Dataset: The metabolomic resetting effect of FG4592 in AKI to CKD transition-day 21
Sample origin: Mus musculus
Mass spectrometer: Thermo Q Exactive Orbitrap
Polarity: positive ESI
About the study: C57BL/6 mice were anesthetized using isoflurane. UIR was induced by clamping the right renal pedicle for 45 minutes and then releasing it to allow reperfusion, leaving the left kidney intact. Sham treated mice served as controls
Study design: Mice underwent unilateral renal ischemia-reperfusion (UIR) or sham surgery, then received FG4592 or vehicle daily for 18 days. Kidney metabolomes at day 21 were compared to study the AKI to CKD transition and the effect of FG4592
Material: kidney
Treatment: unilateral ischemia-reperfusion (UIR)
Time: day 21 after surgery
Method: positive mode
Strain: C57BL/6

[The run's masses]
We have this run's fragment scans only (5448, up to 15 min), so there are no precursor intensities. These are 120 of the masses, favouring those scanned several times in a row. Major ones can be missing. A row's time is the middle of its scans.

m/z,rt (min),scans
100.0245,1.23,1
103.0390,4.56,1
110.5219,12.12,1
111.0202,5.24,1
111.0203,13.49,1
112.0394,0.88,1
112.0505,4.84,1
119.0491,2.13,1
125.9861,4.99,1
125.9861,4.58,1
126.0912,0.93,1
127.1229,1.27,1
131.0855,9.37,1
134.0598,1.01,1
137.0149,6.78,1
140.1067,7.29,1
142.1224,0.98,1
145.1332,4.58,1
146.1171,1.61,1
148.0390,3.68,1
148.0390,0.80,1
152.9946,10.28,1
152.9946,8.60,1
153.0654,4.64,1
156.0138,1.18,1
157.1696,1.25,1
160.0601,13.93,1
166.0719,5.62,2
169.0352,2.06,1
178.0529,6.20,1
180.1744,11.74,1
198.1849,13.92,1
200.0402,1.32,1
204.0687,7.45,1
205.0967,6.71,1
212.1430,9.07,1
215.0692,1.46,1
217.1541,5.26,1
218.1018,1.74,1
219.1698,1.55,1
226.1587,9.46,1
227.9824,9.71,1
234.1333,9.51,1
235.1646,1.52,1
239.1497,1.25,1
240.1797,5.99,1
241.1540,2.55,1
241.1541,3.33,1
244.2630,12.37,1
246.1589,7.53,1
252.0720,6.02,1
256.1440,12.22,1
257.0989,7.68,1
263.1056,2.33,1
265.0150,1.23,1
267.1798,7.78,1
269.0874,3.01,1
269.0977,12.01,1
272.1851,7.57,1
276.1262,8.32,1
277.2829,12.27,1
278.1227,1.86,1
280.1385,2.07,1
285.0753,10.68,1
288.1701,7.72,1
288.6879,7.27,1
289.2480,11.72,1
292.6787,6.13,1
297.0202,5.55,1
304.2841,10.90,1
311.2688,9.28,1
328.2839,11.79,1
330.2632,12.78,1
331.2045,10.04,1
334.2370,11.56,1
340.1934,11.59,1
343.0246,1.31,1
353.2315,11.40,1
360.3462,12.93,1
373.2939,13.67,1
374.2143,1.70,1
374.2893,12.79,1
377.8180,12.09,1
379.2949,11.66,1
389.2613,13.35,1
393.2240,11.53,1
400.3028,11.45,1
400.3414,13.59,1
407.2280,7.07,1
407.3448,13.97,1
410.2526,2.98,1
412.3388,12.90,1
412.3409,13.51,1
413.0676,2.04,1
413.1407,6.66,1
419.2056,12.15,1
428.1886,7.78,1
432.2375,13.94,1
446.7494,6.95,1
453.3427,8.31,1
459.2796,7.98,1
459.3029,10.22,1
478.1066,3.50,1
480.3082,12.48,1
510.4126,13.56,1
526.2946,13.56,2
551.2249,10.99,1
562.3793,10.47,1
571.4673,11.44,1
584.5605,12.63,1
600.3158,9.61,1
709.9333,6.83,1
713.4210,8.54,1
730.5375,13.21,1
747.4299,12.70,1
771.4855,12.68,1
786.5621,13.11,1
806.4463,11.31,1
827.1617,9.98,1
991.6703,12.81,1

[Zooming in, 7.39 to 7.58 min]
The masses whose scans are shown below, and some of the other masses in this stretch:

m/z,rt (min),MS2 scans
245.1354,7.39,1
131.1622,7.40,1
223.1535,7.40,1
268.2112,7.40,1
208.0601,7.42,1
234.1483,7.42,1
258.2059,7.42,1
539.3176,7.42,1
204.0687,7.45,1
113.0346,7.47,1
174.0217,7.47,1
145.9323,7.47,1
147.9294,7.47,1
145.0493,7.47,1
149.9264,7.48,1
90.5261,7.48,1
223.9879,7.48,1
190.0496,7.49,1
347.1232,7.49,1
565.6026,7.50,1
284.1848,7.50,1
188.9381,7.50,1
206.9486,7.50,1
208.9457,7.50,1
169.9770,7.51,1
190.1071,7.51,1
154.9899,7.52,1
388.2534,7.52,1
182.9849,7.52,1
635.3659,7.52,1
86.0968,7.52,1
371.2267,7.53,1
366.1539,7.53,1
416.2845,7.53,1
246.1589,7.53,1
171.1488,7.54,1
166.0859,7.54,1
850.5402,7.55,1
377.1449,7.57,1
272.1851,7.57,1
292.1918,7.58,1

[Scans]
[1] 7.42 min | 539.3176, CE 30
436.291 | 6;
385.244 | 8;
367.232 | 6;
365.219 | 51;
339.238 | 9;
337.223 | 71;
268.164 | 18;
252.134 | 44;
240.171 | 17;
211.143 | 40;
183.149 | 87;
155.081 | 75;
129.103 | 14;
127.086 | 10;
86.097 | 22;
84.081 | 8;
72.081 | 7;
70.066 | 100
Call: Tentative composition C25H43N6O7+.
Peak formulas, by exact mass: 385.244 C18H33N4O5+; 365.219 C18H29N4O4+; 252.134 C12H18N3O3+; 240.171 C12H22N3O2+; 211.143 C9H17N5O+•; 183.149 C10H19N2O+; 155.081 C7H11N2O2+; 129.103 C6H13N2O+; 127.086 C6H11N2O+; 86.097 C5H12N+; 84.081 C5H10N+; 72.081 C4H10N+; 70.066 C4H8N+

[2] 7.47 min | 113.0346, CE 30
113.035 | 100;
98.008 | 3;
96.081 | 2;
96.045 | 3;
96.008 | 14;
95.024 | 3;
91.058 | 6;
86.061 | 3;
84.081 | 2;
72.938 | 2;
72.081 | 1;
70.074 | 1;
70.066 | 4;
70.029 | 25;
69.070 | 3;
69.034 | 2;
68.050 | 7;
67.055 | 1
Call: Tentatively Uracil, O=c1cc[nH]c(=O)[nH]1 (C4H4N2O2, [M+H]+).
Peak formulas, by exact mass: 113.035 C4H5N2O2+ precursor; 96.008 C4H2NO2+; 95.024 C4H3N2O+; 70.029 C3H4NO+
Chance of each structure for C4H4N2O2 [M+H]+: Uracil, O=c1cc[nH]c(=O)[nH]1 0.56; something else 0.44

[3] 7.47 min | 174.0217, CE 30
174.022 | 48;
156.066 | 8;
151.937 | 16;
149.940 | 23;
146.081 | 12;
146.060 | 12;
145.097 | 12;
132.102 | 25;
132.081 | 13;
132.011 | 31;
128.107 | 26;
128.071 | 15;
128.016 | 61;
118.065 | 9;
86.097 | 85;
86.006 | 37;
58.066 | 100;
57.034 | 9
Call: Tentative composition C6H8NO3S+. The spectrum may be mixed.

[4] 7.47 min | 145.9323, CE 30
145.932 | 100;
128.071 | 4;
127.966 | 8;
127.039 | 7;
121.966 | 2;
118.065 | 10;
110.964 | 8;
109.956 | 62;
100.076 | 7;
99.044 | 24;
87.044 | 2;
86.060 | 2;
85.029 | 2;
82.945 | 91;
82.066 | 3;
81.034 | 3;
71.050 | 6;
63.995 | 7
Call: Likely formula C2H2Cl3N ([M+H]+, ion C2H3Cl3N+).
Peak formulas, by exact mass: 145.932 C2H3Cl3N+ precursor; 109.956 C2H2Cl2N+; 82.945 CHCl2+; 63.995 CH3ClN+
Chance of each structure for C2H2Cl3N [M+H]+: 1,2,2-trichloroethenamine, NC(Cl)=C(Cl)Cl 0.22; N-(dichloromethyl)methanimidoyl chloride, ClC=NC(Cl)Cl 0.05; something else 0.73

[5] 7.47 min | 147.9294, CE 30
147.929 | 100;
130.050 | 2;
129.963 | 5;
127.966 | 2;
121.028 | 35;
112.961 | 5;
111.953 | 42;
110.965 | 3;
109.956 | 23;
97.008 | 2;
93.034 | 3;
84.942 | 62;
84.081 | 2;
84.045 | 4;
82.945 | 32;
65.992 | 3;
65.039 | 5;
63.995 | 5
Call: Tentative composition C2H3Cl3N+. What was isolated is the M+2 isotope of that ion.

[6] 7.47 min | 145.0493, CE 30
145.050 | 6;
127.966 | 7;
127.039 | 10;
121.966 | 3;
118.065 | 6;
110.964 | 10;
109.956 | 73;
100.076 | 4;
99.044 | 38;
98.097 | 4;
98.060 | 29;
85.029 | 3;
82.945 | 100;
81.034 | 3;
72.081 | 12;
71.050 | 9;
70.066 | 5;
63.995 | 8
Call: The ion is C6H9O4+. Some main peaks are unassigned, so the spectrum may be mixed.

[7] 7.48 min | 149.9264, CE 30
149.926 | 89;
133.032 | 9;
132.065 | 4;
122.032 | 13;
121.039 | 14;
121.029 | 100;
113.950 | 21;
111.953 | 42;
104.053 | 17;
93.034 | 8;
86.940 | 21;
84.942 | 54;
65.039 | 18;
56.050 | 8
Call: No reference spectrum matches. No formula scored well. The spectrum may be mixed.

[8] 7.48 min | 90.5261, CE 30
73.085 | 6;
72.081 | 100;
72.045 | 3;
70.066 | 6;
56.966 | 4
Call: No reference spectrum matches. No formula scored well. The spectrum may be mixed.

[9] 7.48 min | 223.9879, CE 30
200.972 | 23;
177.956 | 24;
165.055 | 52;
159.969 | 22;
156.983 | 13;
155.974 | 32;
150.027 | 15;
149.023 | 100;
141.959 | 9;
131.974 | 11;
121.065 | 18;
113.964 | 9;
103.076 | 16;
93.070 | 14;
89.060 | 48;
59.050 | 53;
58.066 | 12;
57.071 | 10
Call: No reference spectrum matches. No formula scored well. The spectrum may be mixed.

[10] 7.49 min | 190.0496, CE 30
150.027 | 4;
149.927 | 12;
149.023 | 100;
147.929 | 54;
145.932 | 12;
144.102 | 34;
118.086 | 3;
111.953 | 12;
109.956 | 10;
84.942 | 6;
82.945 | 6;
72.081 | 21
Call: Tentative composition C10H8NO3+. Some main peaks are unassigned, so the spectrum may be mixed.

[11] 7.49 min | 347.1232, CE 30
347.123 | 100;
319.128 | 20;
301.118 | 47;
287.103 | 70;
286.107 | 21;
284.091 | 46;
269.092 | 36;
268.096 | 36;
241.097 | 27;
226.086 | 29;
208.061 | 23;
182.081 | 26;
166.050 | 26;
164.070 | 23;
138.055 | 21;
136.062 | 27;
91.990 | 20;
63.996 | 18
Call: Likely formula C17H18N2O6 ([M+H]+, ion C17H19N2O6+).
Peak formulas, by exact mass: 347.123 C17H19N2O6+ precursor; 319.128 C16H19N2O5+; 287.103 C15H15N2O4+; 286.107 C16H16NO4+; 284.091 C16H14NO4+; 269.092 C15H13N2O3+; 268.096 C16H14NO3+; 226.086 C14H12NO2+; 208.061 C10H10NO4+; 182.081 C9H12NO3+; 166.050 C8H8NO3+; 164.070 C9H10NO2+; 138.055 C7H8NO2+

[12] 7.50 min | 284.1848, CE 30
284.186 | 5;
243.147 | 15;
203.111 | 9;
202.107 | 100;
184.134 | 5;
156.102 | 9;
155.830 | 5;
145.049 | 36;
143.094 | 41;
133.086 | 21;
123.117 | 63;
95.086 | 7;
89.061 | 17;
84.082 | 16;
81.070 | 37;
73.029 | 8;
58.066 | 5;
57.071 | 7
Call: Tentative composition C15H26NO4+.
Peak formulas, by exact mass: 284.186 C15H26NO4+ precursor; 202.107 C9H16NO4+; 184.134 C10H18NO2+; 156.102 C8H14NO2+; 145.049 C6H9O4+; 123.117 C9H15+; 95.086 C7H11+; 84.082 C5H10N+; 81.070 C6H9+; 73.029 C3H5O2+; 58.066 C3H8N+; 57.071 C4H9+

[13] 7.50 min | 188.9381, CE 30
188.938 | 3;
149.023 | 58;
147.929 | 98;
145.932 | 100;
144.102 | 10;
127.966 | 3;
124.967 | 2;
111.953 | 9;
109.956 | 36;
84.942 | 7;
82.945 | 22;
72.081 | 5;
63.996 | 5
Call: Reads as inorganic or metal-containing ion.

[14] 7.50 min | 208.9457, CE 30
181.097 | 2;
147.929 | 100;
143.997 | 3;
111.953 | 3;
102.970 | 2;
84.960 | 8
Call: Reads as inorganic or metal-containing ion.

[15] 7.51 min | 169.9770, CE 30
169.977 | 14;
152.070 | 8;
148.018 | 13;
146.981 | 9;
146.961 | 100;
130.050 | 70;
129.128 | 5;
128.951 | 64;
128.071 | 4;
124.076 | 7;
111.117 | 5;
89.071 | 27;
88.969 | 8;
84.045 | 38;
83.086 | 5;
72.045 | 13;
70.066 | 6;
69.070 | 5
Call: Reads as iron adduct ion (FeC4H6N2O2+).

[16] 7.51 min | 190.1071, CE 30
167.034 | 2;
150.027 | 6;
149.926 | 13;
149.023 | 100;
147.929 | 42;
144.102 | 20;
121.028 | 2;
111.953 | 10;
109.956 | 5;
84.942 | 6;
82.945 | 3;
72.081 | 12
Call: The ion is C8H16NO4+. Some main peaks are unassigned, so the spectrum may be mixed. The spectrum may be mixed.

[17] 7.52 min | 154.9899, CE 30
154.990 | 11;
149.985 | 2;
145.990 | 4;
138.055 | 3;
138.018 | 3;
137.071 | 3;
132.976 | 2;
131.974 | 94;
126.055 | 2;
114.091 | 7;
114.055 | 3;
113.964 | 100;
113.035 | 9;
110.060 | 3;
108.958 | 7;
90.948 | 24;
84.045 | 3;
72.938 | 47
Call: Reads as inorganic or metal-containing ion.

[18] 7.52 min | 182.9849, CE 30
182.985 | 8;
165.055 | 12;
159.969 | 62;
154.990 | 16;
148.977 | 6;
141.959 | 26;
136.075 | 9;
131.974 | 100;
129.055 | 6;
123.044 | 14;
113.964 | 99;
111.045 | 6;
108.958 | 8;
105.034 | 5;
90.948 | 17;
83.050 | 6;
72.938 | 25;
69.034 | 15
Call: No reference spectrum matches. No formula scored well. Losses from the precursor: CO to 154.990.

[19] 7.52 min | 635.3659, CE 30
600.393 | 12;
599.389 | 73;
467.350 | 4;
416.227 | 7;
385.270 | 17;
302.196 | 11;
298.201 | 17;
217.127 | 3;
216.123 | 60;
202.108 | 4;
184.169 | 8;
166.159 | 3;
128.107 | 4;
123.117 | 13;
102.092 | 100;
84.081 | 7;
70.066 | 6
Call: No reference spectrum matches. No formula scored well. Fragments with one fitting formula: 123.117 C9H15+, 102.092 C5H12NO+, 84.081 C5H10N+, 70.066 C4H8N+.

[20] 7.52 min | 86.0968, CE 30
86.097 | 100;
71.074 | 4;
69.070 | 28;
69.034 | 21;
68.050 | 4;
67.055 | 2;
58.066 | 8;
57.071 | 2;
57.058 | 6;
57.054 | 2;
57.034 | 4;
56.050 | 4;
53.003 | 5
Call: Likely formula C5H11N ([M+H]+, ion C5H12N+).
Peak formulas, by exact mass: 86.097 C5H12N+ precursor; 69.070 C5H9+; 58.066 C3H8N+; 57.071 C4H9+; 56.050 C3H6N+
Chance of each structure for C5H11N [M+H]+: pentan-2-imine, CCCC(C)=N 0.15; Piperidine, C1CCNCC1 0.10; something else 0.75

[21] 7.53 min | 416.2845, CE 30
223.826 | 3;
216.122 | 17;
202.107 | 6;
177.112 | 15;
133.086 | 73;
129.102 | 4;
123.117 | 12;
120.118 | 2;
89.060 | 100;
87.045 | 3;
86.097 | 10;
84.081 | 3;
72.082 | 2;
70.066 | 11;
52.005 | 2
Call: Likely formula C18H38O9 ([M+NH4]+, ion C18H42NO9+). Likely class: Organooxygen compounds. This scan alone may not settle the call.
Peak formulas, by exact mass: 202.107 C9H16NO4+; 177.112 C8H17O4+; 133.086 C6H13O3+; 123.117 C9H15+; 89.060 C4H9O2+
Chance of each structure for C18H38O9 [M+NH4]+: 3,6,9,12,15,18,21,24-octaoxahexacosan-1-ol, CCOCCOCCOCCOCCOCCOCCOCCOCCO 0.30; something else 0.70

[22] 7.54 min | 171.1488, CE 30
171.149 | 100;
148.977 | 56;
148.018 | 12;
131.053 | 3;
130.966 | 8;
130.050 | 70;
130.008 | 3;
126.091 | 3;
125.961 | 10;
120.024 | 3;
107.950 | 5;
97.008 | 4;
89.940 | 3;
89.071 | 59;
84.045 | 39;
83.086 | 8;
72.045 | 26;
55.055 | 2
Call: Tentative composition C9H19N2O+.

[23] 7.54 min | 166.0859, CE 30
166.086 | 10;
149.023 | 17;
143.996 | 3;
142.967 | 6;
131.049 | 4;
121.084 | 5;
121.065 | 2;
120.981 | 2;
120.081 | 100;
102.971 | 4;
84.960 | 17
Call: Likely Phenylalanine, NC(Cc1ccccc1)C(=O)O (C9H11NO2, [M+H]+).
Peak formulas, by exact mass: 166.086 C9H12NO2+ precursor; 120.081 C8H10N+ phenylalanine immonium
Chance of each structure for C9H11NO2 [M+H]+: Phenylalanine, NC(Cc1ccccc1)C(=O)O 0.86; something else 0.14

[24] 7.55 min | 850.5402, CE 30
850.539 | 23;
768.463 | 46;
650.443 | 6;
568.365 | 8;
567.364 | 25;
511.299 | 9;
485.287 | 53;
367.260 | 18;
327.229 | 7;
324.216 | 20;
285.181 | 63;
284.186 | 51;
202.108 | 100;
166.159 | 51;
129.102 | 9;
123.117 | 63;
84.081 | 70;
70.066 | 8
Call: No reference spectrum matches. No formula scored well. Fragments with one fitting formula: 166.159 C11H20N+, 129.102 C6H13N2O+, 123.117 C9H15+, 84.081 C5H10N+, 70.066 C4H8N+.

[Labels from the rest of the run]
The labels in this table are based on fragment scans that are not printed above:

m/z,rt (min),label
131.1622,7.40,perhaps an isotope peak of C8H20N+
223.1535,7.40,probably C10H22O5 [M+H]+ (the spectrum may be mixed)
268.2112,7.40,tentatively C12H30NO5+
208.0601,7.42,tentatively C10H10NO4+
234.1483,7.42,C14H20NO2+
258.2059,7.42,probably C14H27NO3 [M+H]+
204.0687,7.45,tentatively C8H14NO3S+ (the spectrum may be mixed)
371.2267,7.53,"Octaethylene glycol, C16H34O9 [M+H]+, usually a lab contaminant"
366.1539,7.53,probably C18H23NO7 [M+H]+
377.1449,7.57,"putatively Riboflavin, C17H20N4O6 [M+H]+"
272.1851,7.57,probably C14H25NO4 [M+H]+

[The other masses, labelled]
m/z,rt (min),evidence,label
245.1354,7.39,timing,probably [M+Na]+ of the molecule that gives 223.1535 (C10H22O5)
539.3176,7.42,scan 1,tentatively C25H43N6O7+
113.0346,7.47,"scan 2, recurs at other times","tentatively Uracil, C4H4N2O2 [M+H]+ (perhaps background, or a peak's tail)"
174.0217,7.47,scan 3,tentatively C6H8NO3S+ (the spectrum may be mixed)
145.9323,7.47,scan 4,probably C2H2Cl3N [M+H]+
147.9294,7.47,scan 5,perhaps an isotope peak of C2H3Cl3N+
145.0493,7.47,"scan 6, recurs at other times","probably C6H9O4+ (the spectrum may be mixed) (perhaps background, or a peak's tail)"
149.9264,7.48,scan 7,unknown
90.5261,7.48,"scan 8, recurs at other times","unknown (perhaps background, or a peak's tail)"
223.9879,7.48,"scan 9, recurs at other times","unknown (perhaps background, or a peak's tail)"
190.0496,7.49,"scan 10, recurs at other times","tentatively C10H8NO3+ (the spectrum may be mixed) (perhaps background, or a peak's tail)"
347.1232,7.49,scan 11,probably C17H18N2O6 [M+H]+
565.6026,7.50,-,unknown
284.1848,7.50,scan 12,tentatively C15H26NO4+
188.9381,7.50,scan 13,probably an inorganic or metal-containing ion
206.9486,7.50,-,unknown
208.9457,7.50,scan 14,probably an inorganic or metal-containing ion
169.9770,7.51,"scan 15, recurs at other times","probably an iron adduct ion (perhaps background, or a peak's tail)"
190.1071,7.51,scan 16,probably C8H16NO4+ (the spectrum may be mixed)
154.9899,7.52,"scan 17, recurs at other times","probably an inorganic or metal-containing ion (perhaps background, or a peak's tail)"
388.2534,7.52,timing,"probably [M+NH4]+ of the molecule that gives 371.2267 (Octaethylene glycol), usually a lab contaminant"
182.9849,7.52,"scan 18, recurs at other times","unknown (perhaps background, or a peak's tail)"
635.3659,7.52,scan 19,unknown
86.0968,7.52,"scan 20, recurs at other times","probably C5H11N [M+H]+ (perhaps background, or a peak's tail)"
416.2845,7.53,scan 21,"probably C18H38O9 [M+NH4]+, in a PEG-type series, so probably a contaminant"
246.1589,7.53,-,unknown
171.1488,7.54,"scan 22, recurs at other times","tentatively C9H19N2O+ (perhaps background, or a peak's tail)"
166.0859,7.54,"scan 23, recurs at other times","likely Phenylalanine, C9H11NO2 [M+H]+ (perhaps background, or a peak's tail)"
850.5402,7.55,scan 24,unknown
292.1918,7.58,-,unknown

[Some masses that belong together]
- At 7.40 min, 2 masses probably come from one molecule, C10H22O5: 223.1535 [M+H]+ and 245.1354 [M+Na]+.
- At 7.53 min, 2 masses probably come from one molecule, Octaethylene glycol (C16H34O9), usually a lab contaminant: 371.2267 [M+H]+ and 388.2534 [M+NH4]+.